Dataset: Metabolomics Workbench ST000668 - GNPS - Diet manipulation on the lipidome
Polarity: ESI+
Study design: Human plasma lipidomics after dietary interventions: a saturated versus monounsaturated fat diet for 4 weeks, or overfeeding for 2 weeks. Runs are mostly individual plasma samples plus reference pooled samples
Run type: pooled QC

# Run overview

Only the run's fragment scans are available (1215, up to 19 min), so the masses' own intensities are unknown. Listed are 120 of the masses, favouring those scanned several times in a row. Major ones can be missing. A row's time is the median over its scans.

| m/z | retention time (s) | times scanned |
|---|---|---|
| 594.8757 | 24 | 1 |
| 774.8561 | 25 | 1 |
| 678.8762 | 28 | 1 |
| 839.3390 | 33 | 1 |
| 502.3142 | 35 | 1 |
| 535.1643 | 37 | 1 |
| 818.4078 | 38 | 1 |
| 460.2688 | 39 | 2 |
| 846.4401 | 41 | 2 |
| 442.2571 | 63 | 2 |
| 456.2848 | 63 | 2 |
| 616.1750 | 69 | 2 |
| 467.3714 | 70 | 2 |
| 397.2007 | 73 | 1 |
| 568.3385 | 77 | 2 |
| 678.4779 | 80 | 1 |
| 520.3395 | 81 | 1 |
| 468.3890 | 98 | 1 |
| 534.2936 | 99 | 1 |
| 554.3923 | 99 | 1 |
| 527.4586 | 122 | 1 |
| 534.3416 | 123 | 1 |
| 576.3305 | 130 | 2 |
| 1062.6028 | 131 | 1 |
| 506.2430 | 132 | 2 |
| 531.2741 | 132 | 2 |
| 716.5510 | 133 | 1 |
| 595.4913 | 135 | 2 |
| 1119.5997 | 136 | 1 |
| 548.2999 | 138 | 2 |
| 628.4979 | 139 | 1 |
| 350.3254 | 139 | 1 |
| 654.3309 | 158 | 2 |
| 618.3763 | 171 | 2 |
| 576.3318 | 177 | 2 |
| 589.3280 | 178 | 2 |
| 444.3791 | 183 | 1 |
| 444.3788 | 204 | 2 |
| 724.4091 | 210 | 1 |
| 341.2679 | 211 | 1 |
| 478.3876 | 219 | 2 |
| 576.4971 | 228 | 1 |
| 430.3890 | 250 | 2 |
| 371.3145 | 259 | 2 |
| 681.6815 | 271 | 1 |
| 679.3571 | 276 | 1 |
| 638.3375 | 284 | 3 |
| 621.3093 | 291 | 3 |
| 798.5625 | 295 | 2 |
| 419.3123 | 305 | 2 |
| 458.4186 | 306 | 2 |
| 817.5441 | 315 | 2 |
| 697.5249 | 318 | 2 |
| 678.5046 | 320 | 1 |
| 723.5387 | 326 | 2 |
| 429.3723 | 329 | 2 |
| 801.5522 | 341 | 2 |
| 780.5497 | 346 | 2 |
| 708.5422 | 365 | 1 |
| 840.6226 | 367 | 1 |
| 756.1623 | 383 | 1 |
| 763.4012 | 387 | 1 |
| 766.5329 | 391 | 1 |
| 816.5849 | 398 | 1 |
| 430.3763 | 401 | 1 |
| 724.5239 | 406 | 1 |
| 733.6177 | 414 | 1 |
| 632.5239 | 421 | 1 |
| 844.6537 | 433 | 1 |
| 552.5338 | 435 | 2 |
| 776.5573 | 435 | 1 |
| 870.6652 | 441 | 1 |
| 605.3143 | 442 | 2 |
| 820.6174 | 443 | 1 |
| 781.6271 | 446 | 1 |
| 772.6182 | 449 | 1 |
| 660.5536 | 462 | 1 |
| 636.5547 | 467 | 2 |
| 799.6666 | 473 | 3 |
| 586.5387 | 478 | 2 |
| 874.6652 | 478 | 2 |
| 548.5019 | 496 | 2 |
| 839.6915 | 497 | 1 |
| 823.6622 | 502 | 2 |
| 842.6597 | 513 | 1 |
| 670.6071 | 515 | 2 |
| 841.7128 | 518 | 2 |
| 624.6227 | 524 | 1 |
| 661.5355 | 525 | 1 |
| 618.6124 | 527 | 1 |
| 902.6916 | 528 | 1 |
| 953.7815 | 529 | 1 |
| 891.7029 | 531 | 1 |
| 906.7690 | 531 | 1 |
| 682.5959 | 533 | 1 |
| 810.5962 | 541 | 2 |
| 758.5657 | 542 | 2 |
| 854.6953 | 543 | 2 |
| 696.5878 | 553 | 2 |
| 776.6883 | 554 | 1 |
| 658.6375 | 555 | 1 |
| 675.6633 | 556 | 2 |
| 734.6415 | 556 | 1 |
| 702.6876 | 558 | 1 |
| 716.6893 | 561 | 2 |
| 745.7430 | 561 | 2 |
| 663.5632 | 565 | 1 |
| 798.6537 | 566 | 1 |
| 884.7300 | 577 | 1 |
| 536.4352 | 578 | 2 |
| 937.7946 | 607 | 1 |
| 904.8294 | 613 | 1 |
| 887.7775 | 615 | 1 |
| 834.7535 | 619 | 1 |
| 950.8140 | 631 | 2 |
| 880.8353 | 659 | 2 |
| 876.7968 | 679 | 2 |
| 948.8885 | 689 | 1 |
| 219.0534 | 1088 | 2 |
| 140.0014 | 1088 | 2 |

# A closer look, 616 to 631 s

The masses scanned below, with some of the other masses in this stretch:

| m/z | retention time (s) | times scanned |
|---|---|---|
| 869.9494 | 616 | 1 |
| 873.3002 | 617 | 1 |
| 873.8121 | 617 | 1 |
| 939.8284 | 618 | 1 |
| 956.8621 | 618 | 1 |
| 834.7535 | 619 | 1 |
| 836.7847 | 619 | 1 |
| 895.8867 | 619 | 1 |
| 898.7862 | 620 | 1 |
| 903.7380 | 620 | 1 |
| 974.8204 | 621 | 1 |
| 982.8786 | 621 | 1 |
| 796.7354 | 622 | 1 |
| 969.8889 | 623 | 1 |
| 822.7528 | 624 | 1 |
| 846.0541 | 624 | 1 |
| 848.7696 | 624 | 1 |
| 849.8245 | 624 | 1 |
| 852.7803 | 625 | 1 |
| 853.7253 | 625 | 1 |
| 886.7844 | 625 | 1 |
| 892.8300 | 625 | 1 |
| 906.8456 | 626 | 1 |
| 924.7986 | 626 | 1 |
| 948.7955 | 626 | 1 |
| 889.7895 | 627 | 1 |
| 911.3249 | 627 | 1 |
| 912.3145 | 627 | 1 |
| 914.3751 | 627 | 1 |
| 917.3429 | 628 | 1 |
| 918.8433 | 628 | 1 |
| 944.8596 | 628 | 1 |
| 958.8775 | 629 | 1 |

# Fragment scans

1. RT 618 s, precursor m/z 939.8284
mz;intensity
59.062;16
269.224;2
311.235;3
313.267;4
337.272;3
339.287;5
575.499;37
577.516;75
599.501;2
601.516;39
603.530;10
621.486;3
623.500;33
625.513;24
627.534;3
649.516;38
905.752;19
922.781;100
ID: Tentative composition C61H111O6+. This ion alone may not settle the call.

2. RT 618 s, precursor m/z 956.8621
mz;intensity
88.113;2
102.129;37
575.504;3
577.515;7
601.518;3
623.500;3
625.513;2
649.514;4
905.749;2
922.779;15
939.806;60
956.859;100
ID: The ion is C61H114NO6+.

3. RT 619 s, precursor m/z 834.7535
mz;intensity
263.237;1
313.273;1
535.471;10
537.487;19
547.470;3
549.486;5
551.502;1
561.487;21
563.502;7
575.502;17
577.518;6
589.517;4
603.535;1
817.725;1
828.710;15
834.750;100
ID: [M+NH4]+ of TG 49:2, C52H96O6 (rule-based lipid annotation). Sum composition; the individual chains are not resolved.
Annotated peaks: m/z 834.750 precursor | m/z 589.517 C38H69O4+ | m/z 577.518 C37H69O4+ | m/z 575.502 C37H67O4+ | m/z 563.502 C36H67O4+ | m/z 561.487 C36H65O4+ | m/z 549.486 C35H65O4+ | m/z 547.470 C35H63O4+ | m/z 537.487 C34H65O4+ | m/z 535.471 C34H63O4+

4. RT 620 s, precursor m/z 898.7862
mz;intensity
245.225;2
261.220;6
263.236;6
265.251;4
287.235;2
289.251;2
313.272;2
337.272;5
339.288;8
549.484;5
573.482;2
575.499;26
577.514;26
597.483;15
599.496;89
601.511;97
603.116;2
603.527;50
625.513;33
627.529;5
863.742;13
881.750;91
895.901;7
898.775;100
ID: The ion is C57H104NO6+. Likely class: Glycerolipids.
Annotated peaks: m/z 898.775 precursor | m/z 863.742 C57H99O5+ loss of H2O + NH3 | m/z 627.529 C41H71O4+ | m/z 625.513 C41H69O4+ | m/z 597.483 C39H65O4+ | m/z 577.514 C37H69O4+ | m/z 575.499 C37H67O4+ | m/z 549.484 C35H65O4+ | m/z 339.288 C21H39O3+ | m/z 337.272 C21H37O3+ | m/z 263.236 C18H31O+ | m/z 261.220 C18H29O+

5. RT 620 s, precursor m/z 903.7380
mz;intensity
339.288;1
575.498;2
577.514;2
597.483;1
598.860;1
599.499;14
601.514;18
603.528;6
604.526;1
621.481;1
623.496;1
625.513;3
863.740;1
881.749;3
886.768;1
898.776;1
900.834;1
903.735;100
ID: C57H100NaO6+; most likely C57H100O6 as [M+Na]+. No structure assigned. Likely class: Glycerolipids.
Annotated peaks: m/z 903.735 precursor | m/z 623.496 C39H68NaO4+ | m/z 621.481 C39H66NaO4+ | m/z 603.528 C37H72NaO4+

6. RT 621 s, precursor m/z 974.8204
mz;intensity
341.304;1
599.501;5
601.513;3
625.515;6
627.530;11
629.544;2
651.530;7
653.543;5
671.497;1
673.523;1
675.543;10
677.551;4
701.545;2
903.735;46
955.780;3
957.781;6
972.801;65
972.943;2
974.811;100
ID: Tentative composition C63H108NO6+. Likely class: Glycerolipids.
Annotated peaks: m/z 974.811 precursor | m/z 903.735 C59H99O6+ loss of C4H9N | m/z 677.551 C45H73O4+ | m/z 651.530 C43H71O4+ | m/z 627.530 C41H71O4+ | m/z 625.515 C41H69O4+ | m/z 599.501 C39H67O4+

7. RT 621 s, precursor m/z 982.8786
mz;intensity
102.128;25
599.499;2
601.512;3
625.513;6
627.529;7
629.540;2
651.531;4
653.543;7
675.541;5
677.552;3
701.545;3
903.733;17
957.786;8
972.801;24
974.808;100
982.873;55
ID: Tentative composition C63H116NO6+. Much of the strong signal is not assigned to this ion.

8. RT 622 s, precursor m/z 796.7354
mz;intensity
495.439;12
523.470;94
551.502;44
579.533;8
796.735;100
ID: Level 3: TG 46:0 | C49H94O6 | [M+NH4]+.
Annotated peaks: m/z 796.735 precursor | m/z 579.533 C37H71O4+ | m/z 551.502 C35H67O4+ | m/z 523.470 C33H63O4+ | m/z 495.439 C31H59O4+

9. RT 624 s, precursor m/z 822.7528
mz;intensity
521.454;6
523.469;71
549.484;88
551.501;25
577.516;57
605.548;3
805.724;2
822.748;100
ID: triacylglycerol; TG 48:1; C51H96O6; [M+NH4]+.
Annotated peaks: m/z 822.748 precursor | m/z 577.516 C37H69O4+ | m/z 551.501 C35H67O4+ | m/z 549.484 C35H65O4+ | m/z 523.469 C33H63O4+ | m/z 521.454 C33H61O4+

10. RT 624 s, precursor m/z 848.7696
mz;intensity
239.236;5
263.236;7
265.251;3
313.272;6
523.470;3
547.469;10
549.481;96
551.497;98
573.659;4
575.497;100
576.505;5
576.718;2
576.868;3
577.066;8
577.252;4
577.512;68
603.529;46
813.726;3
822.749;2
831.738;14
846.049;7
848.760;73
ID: triacylglycerol; TG 50:2; C53H98O6; [M+NH4]+. Sum composition; the individual chains are not resolved.
Annotated peaks: m/z 831.738 C53H99O6+ loss of NH3 | m/z 603.529 C39H71O4+ | m/z 547.469 C35H63O4+ | m/z 313.272 C19H37O3+ | m/z 263.236 C18H31O+ | m/z 239.236 C16H31O+

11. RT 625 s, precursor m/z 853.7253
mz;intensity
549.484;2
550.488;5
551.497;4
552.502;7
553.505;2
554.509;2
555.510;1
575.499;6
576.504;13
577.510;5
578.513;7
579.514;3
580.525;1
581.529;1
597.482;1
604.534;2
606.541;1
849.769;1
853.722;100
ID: Appears at about the same time as scan 10, and together they fit one molecule, C53H98O6, as [M+NH4]+ there and [M+Na]+ here. The ion is then C53H98NaO6+.
Annotated peaks: m/z 853.722 precursor | m/z 597.482 C37H66NaO4+ | m/z 551.497 C33H68NaO4+

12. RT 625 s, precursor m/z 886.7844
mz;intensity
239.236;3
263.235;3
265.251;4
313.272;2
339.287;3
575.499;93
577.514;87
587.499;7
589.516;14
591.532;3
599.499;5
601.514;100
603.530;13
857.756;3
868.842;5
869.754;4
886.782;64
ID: Lipid: TG 53:4 (C56H100O6, [M+NH4]+). Only the total of carbons and double bonds is known.
Annotated peaks: m/z 886.782 precursor | m/z 869.754 C56H101O6+ loss of NH3 | m/z 603.530 C39H71O4+ | m/z 601.514 C39H69O4+ | m/z 599.499 C39H67O4+ | m/z 589.516 C38H69O4+ | m/z 587.499 C38H67O4+ | m/z 577.514 C37H69O4+ | m/z 575.499 C37H67O4+

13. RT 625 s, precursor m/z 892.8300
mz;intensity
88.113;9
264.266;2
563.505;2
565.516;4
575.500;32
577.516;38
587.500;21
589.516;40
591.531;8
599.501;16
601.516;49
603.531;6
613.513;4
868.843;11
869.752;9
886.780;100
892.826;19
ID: The ion is C56H110NO6+. This scan alone may not settle the call. Much of the strong signal is not assigned to this ion.

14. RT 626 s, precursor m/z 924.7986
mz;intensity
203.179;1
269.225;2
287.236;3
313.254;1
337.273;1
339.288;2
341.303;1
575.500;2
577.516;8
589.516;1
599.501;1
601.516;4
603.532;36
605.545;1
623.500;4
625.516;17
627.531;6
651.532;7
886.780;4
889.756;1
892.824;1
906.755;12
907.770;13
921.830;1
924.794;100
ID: [M+NH4]+ of TG 56:6, C59H102O6 (rule-based lipid annotation).
Annotated peaks: m/z 924.794 precursor | m/z 907.770 C59H103O6+ loss of NH3 | m/z 886.780 C56H104NO6+ loss of C3H2 | m/z 651.532 C43H71O4+ | m/z 627.531 C41H71O4+ | m/z 625.516 C41H69O4+ | m/z 623.500 C41H67O4+ | m/z 603.532 C39H71O4+ | m/z 601.516 C39H69O4+ | m/z 577.516 C37H69O4+ | m/z 575.500 C37H67O4+ | m/z 339.288 C21H39O3+ | m/z 287.236 C20H31O+ | m/z 269.225 C20H29+ | m/z 203.179 C15H23+

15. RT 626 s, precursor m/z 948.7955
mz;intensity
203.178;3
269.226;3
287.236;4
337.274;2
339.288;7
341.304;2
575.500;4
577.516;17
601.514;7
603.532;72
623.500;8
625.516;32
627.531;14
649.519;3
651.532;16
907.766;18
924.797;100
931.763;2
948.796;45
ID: The ion is C61H106NO6+. Likely class: Glycerolipids. This scan alone may not settle the call.
Annotated peaks: m/z 948.796 precursor | m/z 651.532 C43H71O4+ | m/z 627.531 C41H71O4+ | m/z 625.516 C41H69O4+ | m/z 623.500 C41H67O4+ | m/z 603.532 C39H71O4+ | m/z 601.514 C39H69O4+ | m/z 577.516 C37H69O4+ | m/z 339.288 C21H39O3+

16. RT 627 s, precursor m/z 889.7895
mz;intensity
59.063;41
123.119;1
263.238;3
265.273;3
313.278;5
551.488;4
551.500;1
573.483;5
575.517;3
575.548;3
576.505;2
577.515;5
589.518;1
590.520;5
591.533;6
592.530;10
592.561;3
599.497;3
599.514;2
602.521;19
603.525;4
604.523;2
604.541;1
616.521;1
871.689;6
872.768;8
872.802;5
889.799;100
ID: Tentative composition C55H105N2O6+. This ion alone may not settle the call.
Annotated peaks: m/z 889.799 precursor | m/z 872.768 C55H102NO6+ loss of NH3 | m/z 599.497 C34H67N2O6+ | m/z 592.561 C38H74NO3+ | m/z 592.530 C37H70NO4+ | m/z 575.548 C37H71N2O2+ | m/z 575.517 C36H67N2O3+ | m/z 263.238 C18H31O+

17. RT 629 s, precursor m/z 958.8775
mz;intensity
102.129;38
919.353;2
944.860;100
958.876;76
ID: Tentative composition C61H116NO6+.
Annotated peaks: m/z 958.876 precursor | m/z 944.860 C60H114NO6+ loss of CH2

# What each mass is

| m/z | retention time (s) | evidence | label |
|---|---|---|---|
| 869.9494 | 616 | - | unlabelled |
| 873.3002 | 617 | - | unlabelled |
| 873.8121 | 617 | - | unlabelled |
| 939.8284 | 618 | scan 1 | tentatively C61H111O6+ |
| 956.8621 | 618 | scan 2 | probably C61H114NO6+ |
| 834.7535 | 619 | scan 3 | TG 49:2, C52H96O6 [M+NH4]+ |
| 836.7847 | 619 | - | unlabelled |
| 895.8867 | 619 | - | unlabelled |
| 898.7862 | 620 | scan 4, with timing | probably [M+NH4]+ of the molecule that gives 903.7380 (C57H100O6) |
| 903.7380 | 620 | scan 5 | probably C57H100O6 [M+Na]+ |
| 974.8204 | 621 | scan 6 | tentatively C63H108NO6+ |
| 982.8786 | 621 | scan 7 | tentatively C63H116NO6+ (the spectrum may be mixed) |
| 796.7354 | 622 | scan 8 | TG 46:0, C49H94O6 [M+NH4]+ |
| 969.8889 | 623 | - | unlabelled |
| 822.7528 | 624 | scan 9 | TG 48:1, C51H96O6 [M+NH4]+ |
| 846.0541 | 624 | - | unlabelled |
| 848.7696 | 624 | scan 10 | TG 50:2, C53H98O6 [M+NH4]+ |
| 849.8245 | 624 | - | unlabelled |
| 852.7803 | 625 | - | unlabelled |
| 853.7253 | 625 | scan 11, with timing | probably [M+Na]+ of the molecule that gives 848.7696 (TG 50:2) |
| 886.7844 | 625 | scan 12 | TG 53:4, C56H100O6 [M+NH4]+ |
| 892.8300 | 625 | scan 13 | probably C56H110NO6+ (the spectrum may be mixed) |
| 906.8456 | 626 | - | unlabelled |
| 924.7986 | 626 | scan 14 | TG 56:6, C59H102O6 [M+NH4]+ |
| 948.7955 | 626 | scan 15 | probably C61H106NO6+ |
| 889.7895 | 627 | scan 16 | tentatively C55H105N2O6+ |
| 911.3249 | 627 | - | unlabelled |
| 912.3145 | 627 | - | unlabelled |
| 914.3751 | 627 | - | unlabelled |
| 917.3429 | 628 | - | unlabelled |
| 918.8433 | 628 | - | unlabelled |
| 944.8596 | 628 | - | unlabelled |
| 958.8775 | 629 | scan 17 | tentatively C61H116NO6+ |

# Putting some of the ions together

- At 620 s, 2 masses probably come from one molecule, C57H100O6: 903.7380 [M+Na]+ and 898.7862 [M+NH4]+.
- At 624 s, 2 masses probably come from one molecule, TG 50:2 (C53H98O6): 848.7696 [M+NH4]+ and 853.7253 [M+Na]+.